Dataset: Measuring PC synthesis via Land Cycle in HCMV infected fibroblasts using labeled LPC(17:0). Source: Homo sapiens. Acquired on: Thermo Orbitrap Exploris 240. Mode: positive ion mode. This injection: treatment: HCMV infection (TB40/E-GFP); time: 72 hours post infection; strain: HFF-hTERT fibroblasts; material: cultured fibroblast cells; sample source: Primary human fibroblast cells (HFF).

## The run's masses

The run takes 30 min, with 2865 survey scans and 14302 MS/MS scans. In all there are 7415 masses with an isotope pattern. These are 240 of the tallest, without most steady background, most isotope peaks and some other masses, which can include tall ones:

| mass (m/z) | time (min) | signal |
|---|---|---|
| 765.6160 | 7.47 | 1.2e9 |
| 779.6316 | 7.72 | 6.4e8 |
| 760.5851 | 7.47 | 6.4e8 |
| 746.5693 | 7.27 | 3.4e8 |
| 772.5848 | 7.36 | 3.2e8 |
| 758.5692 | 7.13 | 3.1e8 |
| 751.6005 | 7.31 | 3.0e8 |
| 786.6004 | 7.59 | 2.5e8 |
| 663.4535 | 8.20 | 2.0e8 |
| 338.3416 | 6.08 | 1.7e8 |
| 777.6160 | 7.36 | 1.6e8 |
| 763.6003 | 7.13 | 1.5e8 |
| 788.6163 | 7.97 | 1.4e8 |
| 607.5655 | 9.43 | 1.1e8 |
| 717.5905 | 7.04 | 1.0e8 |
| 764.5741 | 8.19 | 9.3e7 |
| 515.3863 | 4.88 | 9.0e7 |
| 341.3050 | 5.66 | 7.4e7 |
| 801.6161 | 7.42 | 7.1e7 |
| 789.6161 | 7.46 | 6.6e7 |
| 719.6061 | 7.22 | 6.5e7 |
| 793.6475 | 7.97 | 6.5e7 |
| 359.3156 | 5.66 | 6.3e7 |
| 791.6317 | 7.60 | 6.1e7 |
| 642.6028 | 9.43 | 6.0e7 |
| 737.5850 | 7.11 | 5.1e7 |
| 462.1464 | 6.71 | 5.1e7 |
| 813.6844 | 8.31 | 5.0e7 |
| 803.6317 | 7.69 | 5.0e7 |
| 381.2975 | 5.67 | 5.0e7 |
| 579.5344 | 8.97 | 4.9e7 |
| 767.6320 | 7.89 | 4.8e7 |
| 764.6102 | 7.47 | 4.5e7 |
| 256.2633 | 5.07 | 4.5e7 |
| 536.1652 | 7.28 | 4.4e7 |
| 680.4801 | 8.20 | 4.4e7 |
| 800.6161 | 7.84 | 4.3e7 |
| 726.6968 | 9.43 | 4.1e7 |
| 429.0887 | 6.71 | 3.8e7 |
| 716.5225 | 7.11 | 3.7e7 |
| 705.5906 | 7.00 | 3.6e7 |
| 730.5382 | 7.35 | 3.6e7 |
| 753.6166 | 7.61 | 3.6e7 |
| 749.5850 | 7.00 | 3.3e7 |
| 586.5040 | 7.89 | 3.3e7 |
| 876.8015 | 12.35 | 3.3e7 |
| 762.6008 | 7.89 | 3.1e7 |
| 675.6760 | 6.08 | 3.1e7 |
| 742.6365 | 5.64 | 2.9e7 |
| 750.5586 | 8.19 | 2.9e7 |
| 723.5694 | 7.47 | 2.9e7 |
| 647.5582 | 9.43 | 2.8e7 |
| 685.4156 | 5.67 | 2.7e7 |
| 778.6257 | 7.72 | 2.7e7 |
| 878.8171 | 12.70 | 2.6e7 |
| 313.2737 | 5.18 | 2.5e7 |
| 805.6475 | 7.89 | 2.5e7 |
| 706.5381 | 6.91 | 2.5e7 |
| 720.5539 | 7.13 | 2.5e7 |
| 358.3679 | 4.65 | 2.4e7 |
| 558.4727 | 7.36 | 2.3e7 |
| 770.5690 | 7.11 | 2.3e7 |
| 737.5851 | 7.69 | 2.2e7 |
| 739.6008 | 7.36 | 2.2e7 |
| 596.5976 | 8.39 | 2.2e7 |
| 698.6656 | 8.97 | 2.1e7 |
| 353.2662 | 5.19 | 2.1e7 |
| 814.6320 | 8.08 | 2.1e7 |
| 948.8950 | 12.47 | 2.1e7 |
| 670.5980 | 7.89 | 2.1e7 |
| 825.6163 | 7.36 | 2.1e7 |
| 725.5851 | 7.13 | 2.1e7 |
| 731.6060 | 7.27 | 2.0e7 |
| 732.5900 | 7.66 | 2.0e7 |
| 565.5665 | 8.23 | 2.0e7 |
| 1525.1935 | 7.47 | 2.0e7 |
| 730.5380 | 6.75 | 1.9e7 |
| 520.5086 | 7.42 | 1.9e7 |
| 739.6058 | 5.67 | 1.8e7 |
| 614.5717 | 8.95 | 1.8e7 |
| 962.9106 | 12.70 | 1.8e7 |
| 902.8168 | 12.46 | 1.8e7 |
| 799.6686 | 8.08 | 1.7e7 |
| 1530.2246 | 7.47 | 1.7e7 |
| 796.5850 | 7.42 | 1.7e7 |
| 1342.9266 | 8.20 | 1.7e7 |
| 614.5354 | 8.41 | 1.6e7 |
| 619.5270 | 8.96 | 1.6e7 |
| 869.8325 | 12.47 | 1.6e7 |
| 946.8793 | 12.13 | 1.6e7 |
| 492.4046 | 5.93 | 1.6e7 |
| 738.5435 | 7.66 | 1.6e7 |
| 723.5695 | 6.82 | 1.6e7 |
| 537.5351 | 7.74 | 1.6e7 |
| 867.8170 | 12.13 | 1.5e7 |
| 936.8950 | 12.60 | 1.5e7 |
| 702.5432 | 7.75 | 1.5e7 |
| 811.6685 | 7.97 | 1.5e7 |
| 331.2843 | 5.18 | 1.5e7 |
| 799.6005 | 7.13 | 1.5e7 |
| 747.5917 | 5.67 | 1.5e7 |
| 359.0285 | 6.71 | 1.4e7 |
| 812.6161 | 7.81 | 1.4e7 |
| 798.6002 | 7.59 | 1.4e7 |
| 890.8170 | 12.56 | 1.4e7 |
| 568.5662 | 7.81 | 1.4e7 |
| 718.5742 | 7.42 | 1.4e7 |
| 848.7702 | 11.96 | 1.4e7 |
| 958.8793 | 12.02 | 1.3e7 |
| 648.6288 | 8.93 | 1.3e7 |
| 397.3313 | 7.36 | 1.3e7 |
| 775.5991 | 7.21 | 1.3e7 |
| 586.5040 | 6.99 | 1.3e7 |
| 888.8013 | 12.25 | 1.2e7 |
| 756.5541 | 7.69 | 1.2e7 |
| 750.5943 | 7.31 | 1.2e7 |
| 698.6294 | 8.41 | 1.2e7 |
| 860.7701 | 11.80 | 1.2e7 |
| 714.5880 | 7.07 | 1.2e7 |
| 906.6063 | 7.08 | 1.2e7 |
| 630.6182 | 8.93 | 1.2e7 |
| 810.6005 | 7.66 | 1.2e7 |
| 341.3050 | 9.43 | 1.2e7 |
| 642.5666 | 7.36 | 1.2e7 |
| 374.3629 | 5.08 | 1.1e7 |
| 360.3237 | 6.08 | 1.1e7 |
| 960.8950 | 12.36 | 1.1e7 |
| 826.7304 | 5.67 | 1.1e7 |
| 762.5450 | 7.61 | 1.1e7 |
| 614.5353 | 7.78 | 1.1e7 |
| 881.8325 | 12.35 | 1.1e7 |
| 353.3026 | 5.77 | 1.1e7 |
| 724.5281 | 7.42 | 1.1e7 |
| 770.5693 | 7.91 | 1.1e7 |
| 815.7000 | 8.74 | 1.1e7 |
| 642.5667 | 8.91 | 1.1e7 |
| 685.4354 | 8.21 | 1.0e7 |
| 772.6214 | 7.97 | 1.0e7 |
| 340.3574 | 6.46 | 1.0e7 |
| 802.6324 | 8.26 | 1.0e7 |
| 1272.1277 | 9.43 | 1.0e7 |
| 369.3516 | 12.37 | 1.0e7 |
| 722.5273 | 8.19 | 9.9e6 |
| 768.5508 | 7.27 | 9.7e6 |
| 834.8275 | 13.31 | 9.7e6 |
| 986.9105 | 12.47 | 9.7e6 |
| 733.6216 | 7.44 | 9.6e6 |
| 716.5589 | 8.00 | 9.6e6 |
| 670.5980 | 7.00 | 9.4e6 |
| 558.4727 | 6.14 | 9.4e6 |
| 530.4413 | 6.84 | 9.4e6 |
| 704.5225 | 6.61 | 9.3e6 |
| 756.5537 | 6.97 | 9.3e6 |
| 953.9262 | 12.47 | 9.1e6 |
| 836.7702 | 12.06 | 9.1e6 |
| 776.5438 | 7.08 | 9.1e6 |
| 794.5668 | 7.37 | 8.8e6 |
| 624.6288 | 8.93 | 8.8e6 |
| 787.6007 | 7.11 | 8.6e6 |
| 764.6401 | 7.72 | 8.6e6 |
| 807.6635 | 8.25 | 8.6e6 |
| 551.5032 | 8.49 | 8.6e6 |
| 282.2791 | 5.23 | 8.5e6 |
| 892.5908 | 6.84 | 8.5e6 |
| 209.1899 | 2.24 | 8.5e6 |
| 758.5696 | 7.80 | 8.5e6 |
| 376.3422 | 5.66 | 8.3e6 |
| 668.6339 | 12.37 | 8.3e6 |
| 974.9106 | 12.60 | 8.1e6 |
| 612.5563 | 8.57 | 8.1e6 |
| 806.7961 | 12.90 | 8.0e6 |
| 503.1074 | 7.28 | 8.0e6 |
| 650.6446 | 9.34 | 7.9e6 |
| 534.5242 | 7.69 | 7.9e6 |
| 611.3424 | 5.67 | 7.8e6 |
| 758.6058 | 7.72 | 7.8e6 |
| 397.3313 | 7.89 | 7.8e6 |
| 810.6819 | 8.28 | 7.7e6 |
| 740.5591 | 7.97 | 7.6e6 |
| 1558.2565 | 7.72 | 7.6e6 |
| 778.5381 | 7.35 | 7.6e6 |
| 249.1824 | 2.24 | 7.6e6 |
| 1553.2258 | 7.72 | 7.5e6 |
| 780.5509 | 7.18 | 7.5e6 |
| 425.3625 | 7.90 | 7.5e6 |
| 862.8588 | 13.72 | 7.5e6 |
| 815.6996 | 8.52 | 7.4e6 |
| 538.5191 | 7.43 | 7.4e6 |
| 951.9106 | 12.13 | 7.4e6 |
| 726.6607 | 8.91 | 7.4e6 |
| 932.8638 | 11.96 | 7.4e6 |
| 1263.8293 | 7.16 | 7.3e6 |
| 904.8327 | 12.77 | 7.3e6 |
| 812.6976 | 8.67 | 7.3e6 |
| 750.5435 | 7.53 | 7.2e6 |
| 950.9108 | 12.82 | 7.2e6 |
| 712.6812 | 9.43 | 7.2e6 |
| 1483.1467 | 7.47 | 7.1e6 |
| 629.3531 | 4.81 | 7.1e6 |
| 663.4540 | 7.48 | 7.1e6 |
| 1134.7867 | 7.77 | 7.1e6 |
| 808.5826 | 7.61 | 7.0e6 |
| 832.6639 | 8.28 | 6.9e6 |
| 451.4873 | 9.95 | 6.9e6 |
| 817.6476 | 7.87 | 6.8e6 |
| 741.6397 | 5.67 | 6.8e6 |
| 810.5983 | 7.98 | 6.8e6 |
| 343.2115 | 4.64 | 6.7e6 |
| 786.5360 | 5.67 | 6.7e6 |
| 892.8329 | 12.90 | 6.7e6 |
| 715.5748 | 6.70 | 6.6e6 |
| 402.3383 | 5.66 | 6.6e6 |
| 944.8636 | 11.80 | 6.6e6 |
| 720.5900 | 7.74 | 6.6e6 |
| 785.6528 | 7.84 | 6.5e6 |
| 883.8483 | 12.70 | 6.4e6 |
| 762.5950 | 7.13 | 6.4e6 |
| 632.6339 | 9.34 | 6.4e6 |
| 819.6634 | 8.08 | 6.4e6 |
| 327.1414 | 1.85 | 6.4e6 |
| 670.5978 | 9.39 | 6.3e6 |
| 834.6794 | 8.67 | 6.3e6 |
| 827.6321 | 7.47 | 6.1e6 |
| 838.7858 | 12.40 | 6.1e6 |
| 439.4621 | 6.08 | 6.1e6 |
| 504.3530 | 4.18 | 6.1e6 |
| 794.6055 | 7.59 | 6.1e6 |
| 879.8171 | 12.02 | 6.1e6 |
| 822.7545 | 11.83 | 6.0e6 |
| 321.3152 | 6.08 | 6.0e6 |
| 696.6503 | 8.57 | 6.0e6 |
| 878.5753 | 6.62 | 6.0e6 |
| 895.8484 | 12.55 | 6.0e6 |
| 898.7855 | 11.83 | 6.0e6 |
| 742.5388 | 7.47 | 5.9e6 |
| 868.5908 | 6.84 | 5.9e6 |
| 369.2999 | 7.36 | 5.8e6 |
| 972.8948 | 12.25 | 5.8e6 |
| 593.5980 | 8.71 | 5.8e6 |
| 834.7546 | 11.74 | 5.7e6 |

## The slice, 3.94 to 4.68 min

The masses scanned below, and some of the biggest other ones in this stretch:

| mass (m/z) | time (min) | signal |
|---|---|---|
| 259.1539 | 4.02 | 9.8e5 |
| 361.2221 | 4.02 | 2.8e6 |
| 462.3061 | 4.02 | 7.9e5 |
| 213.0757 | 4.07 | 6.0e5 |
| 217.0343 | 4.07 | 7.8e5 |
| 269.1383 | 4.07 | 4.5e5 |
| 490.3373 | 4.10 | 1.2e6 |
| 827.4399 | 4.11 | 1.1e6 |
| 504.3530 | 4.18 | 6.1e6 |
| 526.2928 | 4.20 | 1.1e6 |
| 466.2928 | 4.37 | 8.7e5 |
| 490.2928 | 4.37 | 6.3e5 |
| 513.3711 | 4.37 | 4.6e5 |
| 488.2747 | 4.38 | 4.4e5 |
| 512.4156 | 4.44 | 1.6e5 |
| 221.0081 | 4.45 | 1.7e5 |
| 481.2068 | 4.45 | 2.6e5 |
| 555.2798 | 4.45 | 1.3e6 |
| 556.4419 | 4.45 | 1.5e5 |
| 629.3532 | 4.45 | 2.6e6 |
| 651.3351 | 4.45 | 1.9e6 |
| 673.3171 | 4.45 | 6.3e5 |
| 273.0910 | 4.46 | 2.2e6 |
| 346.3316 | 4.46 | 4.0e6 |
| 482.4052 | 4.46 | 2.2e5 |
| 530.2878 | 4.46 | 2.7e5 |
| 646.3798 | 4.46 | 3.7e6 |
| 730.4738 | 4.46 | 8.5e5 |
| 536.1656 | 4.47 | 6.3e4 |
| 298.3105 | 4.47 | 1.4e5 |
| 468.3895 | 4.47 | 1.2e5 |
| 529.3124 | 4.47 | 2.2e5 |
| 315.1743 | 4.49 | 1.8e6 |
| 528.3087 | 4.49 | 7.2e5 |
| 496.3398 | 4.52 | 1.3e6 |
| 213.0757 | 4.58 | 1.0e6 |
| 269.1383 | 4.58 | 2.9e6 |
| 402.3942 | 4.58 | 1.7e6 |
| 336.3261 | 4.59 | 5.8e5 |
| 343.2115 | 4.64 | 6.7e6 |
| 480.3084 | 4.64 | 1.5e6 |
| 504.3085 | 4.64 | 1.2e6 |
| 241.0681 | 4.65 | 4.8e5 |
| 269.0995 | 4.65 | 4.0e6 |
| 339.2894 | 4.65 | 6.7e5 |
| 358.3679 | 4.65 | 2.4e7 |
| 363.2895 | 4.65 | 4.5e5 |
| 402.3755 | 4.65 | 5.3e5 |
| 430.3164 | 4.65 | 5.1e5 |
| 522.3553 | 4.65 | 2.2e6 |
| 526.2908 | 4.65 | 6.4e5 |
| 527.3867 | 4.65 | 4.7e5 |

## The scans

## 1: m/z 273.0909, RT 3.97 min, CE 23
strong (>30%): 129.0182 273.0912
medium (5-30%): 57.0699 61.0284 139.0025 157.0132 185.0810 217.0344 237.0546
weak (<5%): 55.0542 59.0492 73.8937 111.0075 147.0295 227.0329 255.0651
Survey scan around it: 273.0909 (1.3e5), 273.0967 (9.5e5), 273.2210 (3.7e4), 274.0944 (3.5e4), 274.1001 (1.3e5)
Best ion formula, uncertain: C19H13O2+. This scan alone may not settle the call. Much of the strong signal is not assigned to this ion. The spectrum may be mixed.

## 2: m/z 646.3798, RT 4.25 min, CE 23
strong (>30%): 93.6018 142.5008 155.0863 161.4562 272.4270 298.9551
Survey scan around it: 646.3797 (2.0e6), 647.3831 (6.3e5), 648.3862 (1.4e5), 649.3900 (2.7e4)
Best ion formula, uncertain: C32H56NO12+. Another ion of the same compound would help confirm this. Much of the strong signal is not assigned to this ion.

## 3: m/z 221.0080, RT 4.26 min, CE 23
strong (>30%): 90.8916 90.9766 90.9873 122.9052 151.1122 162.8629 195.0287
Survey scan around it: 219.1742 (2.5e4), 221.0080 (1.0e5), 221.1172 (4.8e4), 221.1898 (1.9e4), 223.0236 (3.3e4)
Likely inorganic or metal-containing ion.

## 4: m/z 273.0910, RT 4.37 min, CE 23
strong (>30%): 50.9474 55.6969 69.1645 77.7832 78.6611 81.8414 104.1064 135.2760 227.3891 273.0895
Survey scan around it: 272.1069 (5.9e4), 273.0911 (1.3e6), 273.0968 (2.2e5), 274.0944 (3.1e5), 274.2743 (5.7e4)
Best ion formula, uncertain: C19H13O2+. This scan alone may not settle the call. Much of the strong signal is not assigned to this ion.

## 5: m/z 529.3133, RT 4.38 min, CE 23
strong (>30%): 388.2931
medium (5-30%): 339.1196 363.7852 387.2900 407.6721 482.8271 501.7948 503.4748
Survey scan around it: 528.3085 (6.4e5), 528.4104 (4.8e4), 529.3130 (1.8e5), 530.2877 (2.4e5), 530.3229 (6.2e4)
Best ion formula, uncertain: C27H47NO7P+. What was isolated is the M+1 isotope of that ion.

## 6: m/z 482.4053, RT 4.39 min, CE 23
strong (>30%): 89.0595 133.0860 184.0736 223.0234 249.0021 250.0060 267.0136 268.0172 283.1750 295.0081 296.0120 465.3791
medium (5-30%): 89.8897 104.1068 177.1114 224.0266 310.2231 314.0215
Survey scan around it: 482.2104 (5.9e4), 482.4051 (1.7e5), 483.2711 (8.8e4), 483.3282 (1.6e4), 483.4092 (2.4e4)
Neutral losses: NH3 to 465.3791. No formula scored well. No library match.

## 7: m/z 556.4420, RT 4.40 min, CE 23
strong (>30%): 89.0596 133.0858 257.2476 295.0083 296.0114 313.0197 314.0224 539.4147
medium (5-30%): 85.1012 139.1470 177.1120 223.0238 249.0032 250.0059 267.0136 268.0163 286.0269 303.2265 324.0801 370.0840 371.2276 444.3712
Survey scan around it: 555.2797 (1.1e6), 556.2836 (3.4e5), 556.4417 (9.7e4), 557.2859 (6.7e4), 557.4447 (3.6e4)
Composition C28H62NO9+; not identified further. The spectrum may be mixed.

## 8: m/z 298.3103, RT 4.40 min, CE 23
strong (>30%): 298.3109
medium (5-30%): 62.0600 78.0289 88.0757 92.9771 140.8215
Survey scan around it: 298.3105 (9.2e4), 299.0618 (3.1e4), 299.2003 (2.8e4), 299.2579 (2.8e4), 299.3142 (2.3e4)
Best ion formula, uncertain: C19H40NO+.

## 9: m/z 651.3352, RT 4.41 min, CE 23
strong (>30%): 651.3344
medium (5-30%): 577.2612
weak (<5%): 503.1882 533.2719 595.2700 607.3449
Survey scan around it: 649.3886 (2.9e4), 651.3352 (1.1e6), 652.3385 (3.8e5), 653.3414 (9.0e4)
Appears at about the same time as scan 2, and together they fit one molecule, C32H52O12, as [M+NH4]+ there and [M+Na]+ here. That would make the ion C32H52NaO12+.
Peak formulas, by exact mass: 533.2719: C27H42NaO9+; 577.2612: C28H42NaO11+ (loss of C4H10O); 607.3449: C31H52NaO10+ (loss of CO2); 651.3344: C32H52NaO12+ (precursor)

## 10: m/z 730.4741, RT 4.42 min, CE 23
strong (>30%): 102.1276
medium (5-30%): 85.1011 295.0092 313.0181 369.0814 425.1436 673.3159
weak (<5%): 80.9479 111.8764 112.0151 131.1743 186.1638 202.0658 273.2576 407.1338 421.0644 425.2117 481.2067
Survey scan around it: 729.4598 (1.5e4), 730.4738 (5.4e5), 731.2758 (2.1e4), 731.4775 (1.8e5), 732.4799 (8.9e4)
Ranked ion formulas (unconfirmed): C38H68NO12+, score 0.75. If C38H68NO12+: assigned product ions: 369.0814 C16H17O10+, 313.0181 C12H9O10+, 295.0092 C12H7O9+, 102.1276 C6H16N+, 85.1011 C6H13+. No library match.

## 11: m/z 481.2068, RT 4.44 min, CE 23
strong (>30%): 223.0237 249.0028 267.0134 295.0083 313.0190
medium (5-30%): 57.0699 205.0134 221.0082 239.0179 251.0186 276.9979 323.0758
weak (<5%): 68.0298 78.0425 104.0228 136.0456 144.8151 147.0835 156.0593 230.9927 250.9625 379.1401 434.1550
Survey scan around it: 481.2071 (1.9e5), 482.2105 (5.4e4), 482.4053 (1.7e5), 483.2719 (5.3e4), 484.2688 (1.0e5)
C24H33O10+; most likely C24H32O10 as [M+H]+. No structure assigned.
Peak formulas, by exact mass: 57.0699: C4H9+; 223.0237: C10H7O6+; 239.0179: C10H7O7+; 251.0186: C11H7O7+; 267.0134: C11H7O8+; 295.0083: C12H7O9+; 313.0190: C12H9O10+; 323.0758: C15H15O8+

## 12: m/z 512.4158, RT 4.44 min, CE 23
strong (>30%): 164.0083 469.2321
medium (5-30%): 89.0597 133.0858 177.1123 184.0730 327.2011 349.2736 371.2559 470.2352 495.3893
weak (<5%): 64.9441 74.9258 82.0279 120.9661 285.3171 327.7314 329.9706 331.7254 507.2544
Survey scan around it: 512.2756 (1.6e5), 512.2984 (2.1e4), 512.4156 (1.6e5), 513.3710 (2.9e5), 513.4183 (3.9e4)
Composition C26H58NO8+; not identified further. This scan alone may not settle the call. Much of the strong signal is not assigned to this ion. The spectrum may be mixed.

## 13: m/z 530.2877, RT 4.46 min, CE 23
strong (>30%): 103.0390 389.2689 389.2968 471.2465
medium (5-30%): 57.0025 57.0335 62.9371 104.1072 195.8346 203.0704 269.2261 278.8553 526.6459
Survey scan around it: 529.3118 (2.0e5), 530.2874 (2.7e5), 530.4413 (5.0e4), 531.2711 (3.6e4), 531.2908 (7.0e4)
Best ion formula, uncertain: C26H45NO8P+. This scan alone may not settle the call.
Peak formulas, by exact mass: 57.0335: C3H5O+; 103.0390: C4H7O3+; 104.1072: C5H14NO+; 203.0704: C12H11O3+; 269.2261: C20H29+; 389.2689: C24H37O4+

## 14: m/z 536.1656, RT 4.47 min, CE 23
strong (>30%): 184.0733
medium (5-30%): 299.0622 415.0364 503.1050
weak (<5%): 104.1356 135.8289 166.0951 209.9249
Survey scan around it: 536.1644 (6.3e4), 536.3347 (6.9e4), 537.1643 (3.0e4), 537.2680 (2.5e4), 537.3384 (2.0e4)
Likely siloxane background ion. The spectrum may be mixed.

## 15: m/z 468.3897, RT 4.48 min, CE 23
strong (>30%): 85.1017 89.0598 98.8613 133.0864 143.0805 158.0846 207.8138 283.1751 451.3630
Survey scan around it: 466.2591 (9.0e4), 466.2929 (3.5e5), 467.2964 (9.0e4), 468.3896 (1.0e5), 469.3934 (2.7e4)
C24H54NO7+; most likely C24H50O7 as [M+NH4]+. No structure assigned.
Peak formulas, by exact mass: 85.1017: C6H13+; 283.1751: C12H27O7+; 451.3630: C24H51O7+ (loss of NH3)
Possible structures for C24H50O7 [M+NH4]+ (probability): Hexaethylene glycol monododecyl ether, CCCCCCCCCCCCOCCOCCOCCOCCOCCOCCO (0.46); something else (0.54)

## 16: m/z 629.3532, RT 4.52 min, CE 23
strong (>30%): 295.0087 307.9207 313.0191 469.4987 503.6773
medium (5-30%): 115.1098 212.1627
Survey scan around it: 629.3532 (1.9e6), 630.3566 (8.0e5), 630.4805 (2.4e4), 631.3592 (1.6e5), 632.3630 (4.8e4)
Best ion formula, uncertain: C32H53O12+. Another ion of the same compound would help confirm this.
Peak formulas, by exact mass: 295.0087: C12H7O9+; 313.0191: C12H9O10+

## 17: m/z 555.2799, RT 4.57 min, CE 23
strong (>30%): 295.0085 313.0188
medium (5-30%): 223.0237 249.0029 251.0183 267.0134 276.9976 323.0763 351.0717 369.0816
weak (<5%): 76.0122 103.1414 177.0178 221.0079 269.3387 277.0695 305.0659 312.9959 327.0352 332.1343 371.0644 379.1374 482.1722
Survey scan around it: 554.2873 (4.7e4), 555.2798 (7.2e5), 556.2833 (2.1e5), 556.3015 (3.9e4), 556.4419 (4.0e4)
Best ion formula, uncertain: C28H43O11+.
Peak formulas, by exact mass: 223.0237: C10H7O6+; 251.0183: C11H7O7+; 267.0134: C11H7O8+; 295.0085: C12H7O9+; 313.0188: C12H9O10+; 323.0763: C15H15O8+; 369.0816: C16H17O10+

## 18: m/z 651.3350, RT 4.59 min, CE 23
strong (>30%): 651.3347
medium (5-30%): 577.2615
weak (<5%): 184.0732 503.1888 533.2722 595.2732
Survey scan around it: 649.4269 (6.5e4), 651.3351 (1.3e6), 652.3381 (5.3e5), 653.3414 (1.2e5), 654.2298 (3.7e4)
This mass peaks at the same time as that of scan 2, and together they fit one molecule, C32H52O12, as [M+NH4]+ there and [M+Na]+ here. That would make the ion C32H52NaO12+.
Peak formulas, by exact mass: 533.2722: C27H42NaO9+; 577.2615: C28H42NaO11+ (loss of C4H10O); 595.2732: C28H44NaO12+ (loss of C4H8); 651.3347: C32H52NaO12+ (precursor)

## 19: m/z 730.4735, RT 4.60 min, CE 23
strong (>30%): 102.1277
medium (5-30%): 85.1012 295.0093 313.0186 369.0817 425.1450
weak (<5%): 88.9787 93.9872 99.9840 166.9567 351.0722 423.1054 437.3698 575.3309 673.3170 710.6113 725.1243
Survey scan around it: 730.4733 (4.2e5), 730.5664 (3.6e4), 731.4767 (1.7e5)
No formula scored well. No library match.

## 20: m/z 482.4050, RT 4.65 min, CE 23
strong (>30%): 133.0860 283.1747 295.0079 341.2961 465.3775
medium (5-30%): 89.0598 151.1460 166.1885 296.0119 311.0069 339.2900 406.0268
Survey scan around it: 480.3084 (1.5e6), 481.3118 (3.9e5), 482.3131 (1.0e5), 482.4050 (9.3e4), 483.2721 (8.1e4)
C25H56NO7+; most likely C25H52O7 as [M+NH4]+. No structure assigned. Likely class: Organooxygen compounds. This scan alone may not settle the call. The spectrum may be mixed.
Peak formulas, by exact mass: 283.1747: C12H27O7+; 465.3775: C25H53O7+ (loss of NH3)
Possible structures for C25H52O7 [M+NH4]+ (probability): CCCCCCCCCCCCCOCCOCCOCCOCCOCCOCCO (0.20); CCCCCCCCCCCC(C)OCCOCCOCCOCCOCCOCCO (in silico) (0.09); something else (0.71)

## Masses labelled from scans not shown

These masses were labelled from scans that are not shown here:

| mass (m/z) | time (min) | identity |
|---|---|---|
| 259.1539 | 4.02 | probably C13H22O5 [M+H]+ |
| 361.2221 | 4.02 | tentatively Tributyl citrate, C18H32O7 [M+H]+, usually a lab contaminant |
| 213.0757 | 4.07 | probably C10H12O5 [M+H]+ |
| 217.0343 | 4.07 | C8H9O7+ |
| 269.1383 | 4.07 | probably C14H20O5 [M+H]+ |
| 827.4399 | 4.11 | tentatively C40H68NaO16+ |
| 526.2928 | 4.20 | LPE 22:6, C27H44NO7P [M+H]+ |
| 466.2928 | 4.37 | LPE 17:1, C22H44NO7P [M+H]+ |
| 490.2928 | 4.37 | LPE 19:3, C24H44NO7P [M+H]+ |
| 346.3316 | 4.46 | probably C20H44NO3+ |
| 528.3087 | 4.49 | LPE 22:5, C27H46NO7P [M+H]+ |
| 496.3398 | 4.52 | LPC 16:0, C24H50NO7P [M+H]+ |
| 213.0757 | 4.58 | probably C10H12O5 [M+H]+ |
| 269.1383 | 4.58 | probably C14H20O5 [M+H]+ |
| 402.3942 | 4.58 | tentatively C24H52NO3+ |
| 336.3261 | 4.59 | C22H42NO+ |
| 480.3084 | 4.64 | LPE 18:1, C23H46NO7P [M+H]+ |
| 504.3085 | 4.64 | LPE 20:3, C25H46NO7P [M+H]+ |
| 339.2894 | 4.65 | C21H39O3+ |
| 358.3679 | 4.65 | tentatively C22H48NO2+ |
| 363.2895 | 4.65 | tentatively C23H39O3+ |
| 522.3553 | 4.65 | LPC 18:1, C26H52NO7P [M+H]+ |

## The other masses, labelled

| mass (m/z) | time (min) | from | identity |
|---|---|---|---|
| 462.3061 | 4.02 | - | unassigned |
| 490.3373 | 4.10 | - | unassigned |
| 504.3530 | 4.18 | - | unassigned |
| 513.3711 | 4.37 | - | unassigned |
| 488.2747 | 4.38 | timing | probably [M+Na]+ of the molecule that gives 466.2928 (LPE 17:1) |
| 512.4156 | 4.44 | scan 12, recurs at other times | probably C26H58NO8+ (the spectrum may be mixed) (perhaps background, or a peak's tail) |
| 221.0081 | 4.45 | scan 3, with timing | probably an in-source fragment of the molecule that gives 481.2068 (C24H32O10) |
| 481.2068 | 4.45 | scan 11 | probably C24H32O10 [M+H]+ |
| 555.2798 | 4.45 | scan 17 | tentatively C28H43O11+ |
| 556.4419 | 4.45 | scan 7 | probably C28H62NO9+ (the spectrum may be mixed) |
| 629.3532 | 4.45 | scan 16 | tentatively C32H53O12+ |
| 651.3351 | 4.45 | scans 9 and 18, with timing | probably [M+Na]+ of the molecule that gives 646.3798 (tentatively C32H52O12) |
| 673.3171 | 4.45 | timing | probably [M+2Na-H]+ of the molecule that gives 646.3798 (tentatively C32H52O12) |
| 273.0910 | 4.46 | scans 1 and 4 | tentatively C19H13O2+ (the spectrum may be mixed) |
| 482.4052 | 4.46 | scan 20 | probably C25H52O7 [M+NH4]+ (the spectrum may be mixed) |
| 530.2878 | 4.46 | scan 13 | tentatively C26H45NO8P+ |
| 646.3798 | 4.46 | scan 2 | tentatively C32H56NO12+ (the spectrum may be mixed), which with 651.3351 and 673.3171 fits [M+NH4]+ of C32H52O12 |
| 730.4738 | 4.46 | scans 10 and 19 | unassigned |
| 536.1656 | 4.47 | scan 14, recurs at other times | probably a siloxane background ion (perhaps background, or a peak's tail) |
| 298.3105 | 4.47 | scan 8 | tentatively C19H40NO+ |
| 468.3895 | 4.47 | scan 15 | probably C24H50O7 [M+NH4]+ |
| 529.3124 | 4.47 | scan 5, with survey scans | probably an isotope peak of 528.3087 |
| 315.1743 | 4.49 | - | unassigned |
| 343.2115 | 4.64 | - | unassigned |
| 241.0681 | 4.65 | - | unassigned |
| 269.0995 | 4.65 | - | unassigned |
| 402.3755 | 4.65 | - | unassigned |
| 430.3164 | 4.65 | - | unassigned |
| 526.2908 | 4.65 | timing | probably [M+Na]+ of the molecule that gives 504.3085 (LPE 20:3) |
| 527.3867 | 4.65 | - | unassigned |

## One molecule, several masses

- At 4.37 min, 2 masses probably come from one molecule, LPE 17:1 (C22H44NO7P): 466.2928 [M+H]+ and 488.2747 [M+Na]+.
- At 4.45 min, 2 masses probably come from one molecule, C24H32O10: 481.2068 [M+H]+ and 221.0081 fragment.
- At 4.46 min, 3 masses probably come from one molecule, C32H52O12: 646.3798 [M+NH4]+, 651.3351 [M+Na]+ and 673.3171 [M+2Na-H]+.
- At 4.64 min, 2 masses probably come from one molecule, LPE 20:3 (C25H46NO7P): 504.3085 [M+H]+ and 526.2908 [M+Na]+.